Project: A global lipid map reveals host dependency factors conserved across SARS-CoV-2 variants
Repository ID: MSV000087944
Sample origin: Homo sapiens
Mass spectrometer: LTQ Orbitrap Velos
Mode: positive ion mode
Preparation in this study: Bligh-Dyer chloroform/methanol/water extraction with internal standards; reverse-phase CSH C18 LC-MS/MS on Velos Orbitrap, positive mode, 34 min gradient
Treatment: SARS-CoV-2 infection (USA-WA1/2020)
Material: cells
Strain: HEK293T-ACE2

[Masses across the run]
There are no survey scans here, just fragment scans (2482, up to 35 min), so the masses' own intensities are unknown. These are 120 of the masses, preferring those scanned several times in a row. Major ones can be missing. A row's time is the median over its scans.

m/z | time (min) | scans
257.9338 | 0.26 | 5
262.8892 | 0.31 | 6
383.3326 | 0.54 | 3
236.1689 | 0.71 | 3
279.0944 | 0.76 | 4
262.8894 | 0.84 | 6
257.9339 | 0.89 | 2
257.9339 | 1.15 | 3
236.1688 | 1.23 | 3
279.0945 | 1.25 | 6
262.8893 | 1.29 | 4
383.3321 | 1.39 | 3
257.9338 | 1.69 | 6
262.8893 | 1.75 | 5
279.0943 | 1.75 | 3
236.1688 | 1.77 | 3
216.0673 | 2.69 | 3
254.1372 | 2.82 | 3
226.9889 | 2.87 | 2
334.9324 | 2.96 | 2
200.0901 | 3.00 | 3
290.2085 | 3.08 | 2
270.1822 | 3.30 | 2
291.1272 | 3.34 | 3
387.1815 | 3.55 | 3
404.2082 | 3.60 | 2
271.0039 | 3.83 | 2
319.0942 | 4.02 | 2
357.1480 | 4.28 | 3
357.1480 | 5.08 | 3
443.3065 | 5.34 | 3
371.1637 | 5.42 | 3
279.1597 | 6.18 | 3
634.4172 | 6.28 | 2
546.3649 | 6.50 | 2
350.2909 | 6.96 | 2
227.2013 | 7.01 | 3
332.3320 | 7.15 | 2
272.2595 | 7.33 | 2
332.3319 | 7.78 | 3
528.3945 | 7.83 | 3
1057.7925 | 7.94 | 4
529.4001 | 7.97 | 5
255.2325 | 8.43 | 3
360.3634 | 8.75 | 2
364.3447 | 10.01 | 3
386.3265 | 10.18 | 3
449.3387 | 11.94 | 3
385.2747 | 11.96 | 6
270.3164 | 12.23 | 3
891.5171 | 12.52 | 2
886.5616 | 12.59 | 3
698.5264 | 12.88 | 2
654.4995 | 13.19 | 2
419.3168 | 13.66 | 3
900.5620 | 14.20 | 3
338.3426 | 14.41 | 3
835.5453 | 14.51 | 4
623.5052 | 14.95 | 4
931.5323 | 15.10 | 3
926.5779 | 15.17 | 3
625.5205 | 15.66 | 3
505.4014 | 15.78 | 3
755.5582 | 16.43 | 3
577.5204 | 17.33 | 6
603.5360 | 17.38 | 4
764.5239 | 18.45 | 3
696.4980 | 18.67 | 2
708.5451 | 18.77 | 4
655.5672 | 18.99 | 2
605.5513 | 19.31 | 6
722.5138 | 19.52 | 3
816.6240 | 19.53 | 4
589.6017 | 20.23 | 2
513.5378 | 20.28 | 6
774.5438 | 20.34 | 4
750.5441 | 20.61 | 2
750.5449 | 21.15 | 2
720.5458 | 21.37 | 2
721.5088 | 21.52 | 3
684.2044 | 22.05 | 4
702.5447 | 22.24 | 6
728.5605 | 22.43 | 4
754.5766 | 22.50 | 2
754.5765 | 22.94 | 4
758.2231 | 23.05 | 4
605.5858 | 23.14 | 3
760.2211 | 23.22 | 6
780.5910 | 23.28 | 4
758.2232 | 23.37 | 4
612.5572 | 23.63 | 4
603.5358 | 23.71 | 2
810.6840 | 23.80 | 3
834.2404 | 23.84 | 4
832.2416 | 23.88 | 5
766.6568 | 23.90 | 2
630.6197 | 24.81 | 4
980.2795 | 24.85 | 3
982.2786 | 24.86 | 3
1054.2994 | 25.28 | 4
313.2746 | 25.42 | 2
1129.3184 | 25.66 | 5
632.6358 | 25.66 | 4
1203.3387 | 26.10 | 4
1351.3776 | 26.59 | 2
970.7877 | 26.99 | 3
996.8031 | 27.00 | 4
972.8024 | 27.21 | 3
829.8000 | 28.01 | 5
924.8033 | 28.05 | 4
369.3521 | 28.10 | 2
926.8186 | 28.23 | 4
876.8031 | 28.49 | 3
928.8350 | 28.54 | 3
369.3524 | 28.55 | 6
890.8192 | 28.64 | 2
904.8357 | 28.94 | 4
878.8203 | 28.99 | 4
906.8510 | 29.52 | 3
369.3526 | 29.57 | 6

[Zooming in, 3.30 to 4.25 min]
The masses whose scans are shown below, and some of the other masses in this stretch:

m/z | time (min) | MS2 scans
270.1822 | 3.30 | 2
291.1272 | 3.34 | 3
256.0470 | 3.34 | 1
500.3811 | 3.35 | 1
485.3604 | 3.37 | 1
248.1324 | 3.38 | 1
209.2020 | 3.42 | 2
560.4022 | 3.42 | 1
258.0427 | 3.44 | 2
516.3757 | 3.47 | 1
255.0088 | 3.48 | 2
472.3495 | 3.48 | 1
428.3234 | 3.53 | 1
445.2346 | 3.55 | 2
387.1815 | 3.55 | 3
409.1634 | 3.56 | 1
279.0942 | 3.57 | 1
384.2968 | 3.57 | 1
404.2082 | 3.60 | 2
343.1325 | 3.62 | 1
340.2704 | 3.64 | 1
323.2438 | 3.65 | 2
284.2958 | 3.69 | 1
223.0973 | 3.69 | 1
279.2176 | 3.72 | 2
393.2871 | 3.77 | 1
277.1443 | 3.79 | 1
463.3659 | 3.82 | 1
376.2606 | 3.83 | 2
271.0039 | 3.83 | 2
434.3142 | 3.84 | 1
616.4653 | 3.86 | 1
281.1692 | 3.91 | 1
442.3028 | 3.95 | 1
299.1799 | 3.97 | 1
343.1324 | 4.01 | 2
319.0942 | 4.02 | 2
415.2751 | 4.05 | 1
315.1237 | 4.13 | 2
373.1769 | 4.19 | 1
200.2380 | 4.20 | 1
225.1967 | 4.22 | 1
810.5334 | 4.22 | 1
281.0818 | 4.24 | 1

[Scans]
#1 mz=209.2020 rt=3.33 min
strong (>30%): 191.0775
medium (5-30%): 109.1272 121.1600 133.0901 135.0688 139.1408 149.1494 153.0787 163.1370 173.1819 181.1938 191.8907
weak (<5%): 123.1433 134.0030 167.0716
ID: Best ion formula, uncertain: C13H25N2+. This scan alone may not settle the call. Some main peaks are unassigned, so the spectrum may be mixed.

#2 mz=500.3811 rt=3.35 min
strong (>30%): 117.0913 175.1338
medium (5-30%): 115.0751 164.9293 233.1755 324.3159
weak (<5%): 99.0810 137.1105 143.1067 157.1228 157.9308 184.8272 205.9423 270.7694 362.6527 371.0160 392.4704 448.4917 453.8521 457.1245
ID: Likely PPG (8), CC(O)COC(C)COC(C)COC(C)COC(C)COC(C)COC(C)COC(C)CO (C24H50O9, [M+NH4]+). Class: Organooxygen compounds.
Chance of each structure for C24H50O9 [M+NH4]+:
0.77 PPG (8), CC(O)COC(C)COC(C)COC(C)COC(C)COC(C)COC(C)COC(C)CO
0.23 other
Peak assignments:
115.0751: C6H11O2+
117.0913: C6H13O2+
157.1228: C9H17O2+
175.1338: C9H19O3+
233.1755: C12H25O4+

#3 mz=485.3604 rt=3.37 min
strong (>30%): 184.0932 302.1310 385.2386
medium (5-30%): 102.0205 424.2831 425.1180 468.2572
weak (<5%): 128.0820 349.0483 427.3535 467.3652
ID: Ion formula C26H49N2O6+; adduct and structure open. This scan alone may not settle the call. Some main peaks are unassigned, so the spectrum may be mixed.

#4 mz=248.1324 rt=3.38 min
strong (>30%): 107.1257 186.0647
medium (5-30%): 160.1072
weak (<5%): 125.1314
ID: Best ion formula, uncertain: C11H22NO3S+. This scan alone may not settle the call. Some main peaks are unassigned, so the spectrum may be mixed.

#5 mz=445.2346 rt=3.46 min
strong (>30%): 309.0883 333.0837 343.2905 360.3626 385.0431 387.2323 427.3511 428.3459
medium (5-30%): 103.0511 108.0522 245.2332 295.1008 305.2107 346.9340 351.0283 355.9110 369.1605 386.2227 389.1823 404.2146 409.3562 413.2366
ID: By mass alone: 103.0511 C3H7N2O2+.

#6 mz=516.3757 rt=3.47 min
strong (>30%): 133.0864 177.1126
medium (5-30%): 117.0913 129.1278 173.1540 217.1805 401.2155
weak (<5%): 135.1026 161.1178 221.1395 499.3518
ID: Tentatively CCCCCCOCCOCCOCCOCCOCCOCCOCCOCCOCCO (C24H50O10, [M+NH4]+).
Chance of each structure for C24H50O10 [M+NH4]+:
0.61 CCCCCCOCCOCCOCCOCCOCCOCCOCCOCCOCCO
0.03 CCC(C)CCOCCOCCOCCOCCOCCOCCOCCOCCOCCO (in silico)
0.36 other
Peak assignments:
117.0913: C6H13O2+
129.1278: C8H17O+
133.0864: C6H13O3+
173.1540: C10H21O2+
177.1126: C8H17O4+
217.1805: C12H25O3+

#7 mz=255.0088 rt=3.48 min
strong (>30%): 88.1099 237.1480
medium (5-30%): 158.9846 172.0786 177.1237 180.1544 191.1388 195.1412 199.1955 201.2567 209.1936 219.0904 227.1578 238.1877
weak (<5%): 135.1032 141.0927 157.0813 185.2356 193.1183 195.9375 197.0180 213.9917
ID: Best ion formula, uncertain: C10H11N2S3+. This scan alone may not settle the call. Some main peaks are unassigned, so the spectrum may be mixed.

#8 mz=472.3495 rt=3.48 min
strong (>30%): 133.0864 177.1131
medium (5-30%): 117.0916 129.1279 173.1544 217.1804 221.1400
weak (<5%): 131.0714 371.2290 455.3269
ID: Tentatively CCCCCCOCCOCCOCCOCCOCCOCCOCCOCCO (C22H46O9, [M+NH4]+). Class: Organooxygen compounds.
Chance of each structure for C22H46O9 [M+NH4]+:
0.66 CCCCCCOCCOCCOCCOCCOCCOCCOCCOCCO
0.08 CCC(C)CCOCCOCCOCCOCCOCCOCCOCCOCCO
0.26 other
Peak assignments:
117.0916: C6H13O2+
129.1279: C8H17O+
133.0864: C6H13O3+
173.1544: C10H21O2+
177.1131: C8H17O4+
217.1804: C12H25O3+
221.1400: C10H21O5+
371.2290: C16H35O9+

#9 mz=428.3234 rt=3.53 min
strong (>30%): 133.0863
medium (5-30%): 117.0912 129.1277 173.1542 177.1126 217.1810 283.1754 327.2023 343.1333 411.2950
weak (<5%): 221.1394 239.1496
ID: Tentatively CCCCCCOCCOCCOCCOCCOCCOCCOCCO (C20H42O8, [M+NH4]+). Class: Organooxygen compounds.
Chance of each structure for C20H42O8 [M+NH4]+:
0.51 CCCCCCOCCOCCOCCOCCOCCOCCOCCO
0.10 CCC(C)CCOCCOCCOCCOCCOCCOCCOCCO
0.06 CC(C)(C)CCOCCOCCOCCOCCOCCOCCOCCO
0.03 CCCC(C)COCCOCCOCCOCCOCCOCCOCCO
0.30 other
Peak assignments:
117.0912: C6H13O2+
129.1277: C8H17O+
133.0863: C6H13O3+
173.1542: C10H21O2+
177.1126: C8H17O4+
217.1810: C12H25O3+
221.1394: C10H21O5+
283.1754: C12H27O7+
327.2023: C14H31O8+

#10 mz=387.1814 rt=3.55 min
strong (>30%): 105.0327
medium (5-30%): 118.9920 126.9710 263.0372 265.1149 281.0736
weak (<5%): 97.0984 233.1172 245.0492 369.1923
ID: Best ion formula, uncertain: C22H27O6+. This ion alone may not settle the call.

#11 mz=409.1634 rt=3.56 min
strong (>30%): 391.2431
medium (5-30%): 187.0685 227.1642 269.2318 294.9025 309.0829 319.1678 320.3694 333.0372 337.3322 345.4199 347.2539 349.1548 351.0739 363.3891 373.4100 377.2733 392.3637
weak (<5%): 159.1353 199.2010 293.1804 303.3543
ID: Best ion formula, uncertain: C22H26NaO6+. Some main peaks are unassigned, so the spectrum may be mixed.

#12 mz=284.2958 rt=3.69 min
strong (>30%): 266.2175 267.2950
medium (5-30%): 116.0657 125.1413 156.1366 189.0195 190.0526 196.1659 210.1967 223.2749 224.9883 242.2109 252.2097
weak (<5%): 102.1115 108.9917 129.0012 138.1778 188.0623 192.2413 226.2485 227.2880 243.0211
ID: Best ion formula, uncertain: C18H38NO+. Some main peaks are unassigned, so the spectrum may be mixed.

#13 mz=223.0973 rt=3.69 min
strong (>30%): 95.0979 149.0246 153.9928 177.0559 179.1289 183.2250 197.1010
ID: Tentatively Diethyl phthalate, CCOC(=O)c1ccccc1C(=O)OCC (C12H14O4, [M+H]+).

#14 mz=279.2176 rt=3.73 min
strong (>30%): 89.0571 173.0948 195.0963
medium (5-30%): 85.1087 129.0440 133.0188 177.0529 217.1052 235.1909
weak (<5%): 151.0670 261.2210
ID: Ion formula C14H31O5+; adduct and structure open. This scan alone may not settle the call. Some main peaks are unassigned, so the spectrum may be mixed.

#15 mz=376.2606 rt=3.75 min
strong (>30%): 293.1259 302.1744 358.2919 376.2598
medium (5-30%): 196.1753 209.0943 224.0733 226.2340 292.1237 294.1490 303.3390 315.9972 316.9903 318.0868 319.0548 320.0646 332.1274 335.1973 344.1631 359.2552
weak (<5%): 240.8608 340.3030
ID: Best ion formula, uncertain: C21H34N3O3+. This scan alone may not settle the call. Some main peaks are unassigned, so the spectrum may be mixed.

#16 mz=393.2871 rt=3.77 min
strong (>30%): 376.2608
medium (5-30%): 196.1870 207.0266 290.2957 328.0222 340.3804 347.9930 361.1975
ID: Best ion formula, uncertain: C21H37N4O3+.
Peak assignments:
376.2608: C21H34N3O3+ (NH3 lost)

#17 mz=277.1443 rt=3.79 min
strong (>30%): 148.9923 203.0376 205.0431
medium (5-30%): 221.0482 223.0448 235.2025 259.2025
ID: Ion formula C16H21O4+; adduct and structure open. This scan alone may not settle the call. Some main peaks are unassigned, so the spectrum may be mixed.

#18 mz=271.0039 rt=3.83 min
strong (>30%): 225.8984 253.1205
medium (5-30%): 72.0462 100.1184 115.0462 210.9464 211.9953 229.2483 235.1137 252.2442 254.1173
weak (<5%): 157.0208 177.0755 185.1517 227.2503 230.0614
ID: Likely inorganic or metal-containing ion. This scan alone may not settle the call.

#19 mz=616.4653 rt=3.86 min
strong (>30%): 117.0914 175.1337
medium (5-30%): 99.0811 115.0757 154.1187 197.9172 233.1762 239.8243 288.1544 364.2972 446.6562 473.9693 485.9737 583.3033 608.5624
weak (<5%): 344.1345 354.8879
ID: Tentatively PPG (10), CC(O)COC(C)COC(C)COC(C)COC(C)COC(C)COC(C)COC(C)COC(C)COC(C)CO or a related isomer (C30H62O11, [M+NH4]+). This scan alone may not settle the call.
Chance of each structure for C30H62O11 [M+NH4]+:
0.25 PPG (10), CC(O)COC(C)COC(C)COC(C)COC(C)COC(C)COC(C)COC(C)COC(C)COC(C)CO
0.75 other
Peak assignments:
99.0811: C6H11O+
115.0757: C6H11O2+
117.0914: C6H13O2+
175.1337: C9H19O3+
233.1762: C12H25O4+

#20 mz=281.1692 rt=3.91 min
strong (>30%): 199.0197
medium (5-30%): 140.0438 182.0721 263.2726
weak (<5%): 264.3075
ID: Best ion formula, uncertain: C15H25N2OS+. This scan alone may not settle the call. Some main peaks are unassigned, so the spectrum may be mixed.

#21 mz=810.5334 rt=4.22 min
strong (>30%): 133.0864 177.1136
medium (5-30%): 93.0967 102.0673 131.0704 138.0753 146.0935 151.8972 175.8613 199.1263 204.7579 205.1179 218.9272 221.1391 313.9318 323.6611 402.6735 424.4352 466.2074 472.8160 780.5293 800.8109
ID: By mass alone: 133.0864 C6H13O3+, 131.0704 C6H11O3+. Often a marker: 133.0864 (polyethylene glycol unit); isomers are possible.

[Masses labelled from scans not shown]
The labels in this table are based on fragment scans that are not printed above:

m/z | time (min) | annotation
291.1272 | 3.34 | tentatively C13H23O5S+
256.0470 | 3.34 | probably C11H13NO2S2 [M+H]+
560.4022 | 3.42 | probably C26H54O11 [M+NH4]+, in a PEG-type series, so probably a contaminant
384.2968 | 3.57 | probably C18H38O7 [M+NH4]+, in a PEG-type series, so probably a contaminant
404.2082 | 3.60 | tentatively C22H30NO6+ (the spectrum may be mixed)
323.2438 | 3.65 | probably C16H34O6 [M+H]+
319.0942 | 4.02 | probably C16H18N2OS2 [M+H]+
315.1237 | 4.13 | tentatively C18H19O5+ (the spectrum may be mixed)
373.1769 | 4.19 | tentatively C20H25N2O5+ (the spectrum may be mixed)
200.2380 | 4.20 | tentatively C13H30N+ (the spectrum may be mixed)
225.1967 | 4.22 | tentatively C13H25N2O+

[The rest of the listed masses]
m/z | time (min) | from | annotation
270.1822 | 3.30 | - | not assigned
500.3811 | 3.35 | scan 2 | likely PPG (8), C24H50O9 [M+NH4]+, usually a lab contaminant
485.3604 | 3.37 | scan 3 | probably C26H49N2O6+ (the spectrum may be mixed)
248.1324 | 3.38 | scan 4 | tentatively C11H22NO3S+ (the spectrum may be mixed)
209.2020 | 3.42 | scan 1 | tentatively C13H25N2+ (the spectrum may be mixed)
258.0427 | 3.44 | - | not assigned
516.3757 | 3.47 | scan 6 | tentatively CCCCCCOCCOCCOCCOCCOCCOCCOCCOCCOCCO, C24H50O10 [M+NH4]+, usually a lab contaminant
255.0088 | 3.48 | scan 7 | tentatively C10H11N2S3+ (the spectrum may be mixed)
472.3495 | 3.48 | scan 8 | tentatively CCCCCCOCCOCCOCCOCCOCCOCCOCCOCCO, C22H46O9 [M+NH4]+, usually a lab contaminant
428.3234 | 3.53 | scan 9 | tentatively CCCCCCOCCOCCOCCOCCOCCOCCOCCO, C20H42O8 [M+NH4]+, usually a lab contaminant
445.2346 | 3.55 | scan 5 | not assigned
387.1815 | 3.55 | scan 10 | tentatively C22H27O6+
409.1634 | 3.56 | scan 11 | tentatively C22H26NaO6+ (the spectrum may be mixed)
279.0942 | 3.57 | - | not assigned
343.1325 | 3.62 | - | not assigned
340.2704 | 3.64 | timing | probably [M+NH4]+ of the molecule that gives 323.2438 (C16H34O6)
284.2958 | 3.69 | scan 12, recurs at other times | tentatively C18H38NO+ (the spectrum may be mixed) (perhaps background, or a peak's tail)
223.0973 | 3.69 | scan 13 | tentatively Diethyl phthalate, C12H14O4 [M+H]+, usually a lab contaminant
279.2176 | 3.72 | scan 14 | probably C14H31O5+ (the spectrum may be mixed)
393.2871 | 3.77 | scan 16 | tentatively C21H37N4O3+
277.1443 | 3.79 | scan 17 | probably C16H21O4+ (the spectrum may be mixed)
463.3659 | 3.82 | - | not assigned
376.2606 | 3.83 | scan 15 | tentatively C21H34N3O3+ (the spectrum may be mixed)
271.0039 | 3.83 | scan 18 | probably an inorganic or metal-containing ion
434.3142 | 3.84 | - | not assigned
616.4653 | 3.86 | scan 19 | tentatively PPG (10) or an isomer, C30H62O11 [M+NH4]+, usually a lab contaminant
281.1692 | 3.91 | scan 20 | tentatively C15H25N2OS+ (the spectrum may be mixed)
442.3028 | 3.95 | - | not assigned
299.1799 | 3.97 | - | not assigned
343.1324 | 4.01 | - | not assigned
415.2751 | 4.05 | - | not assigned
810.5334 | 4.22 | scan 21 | not assigned
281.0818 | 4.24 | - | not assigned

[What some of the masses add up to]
- At 3.65 min, 2 masses probably come from one molecule, C16H34O6: 323.2438 [M+H]+ and 340.2704 [M+NH4]+.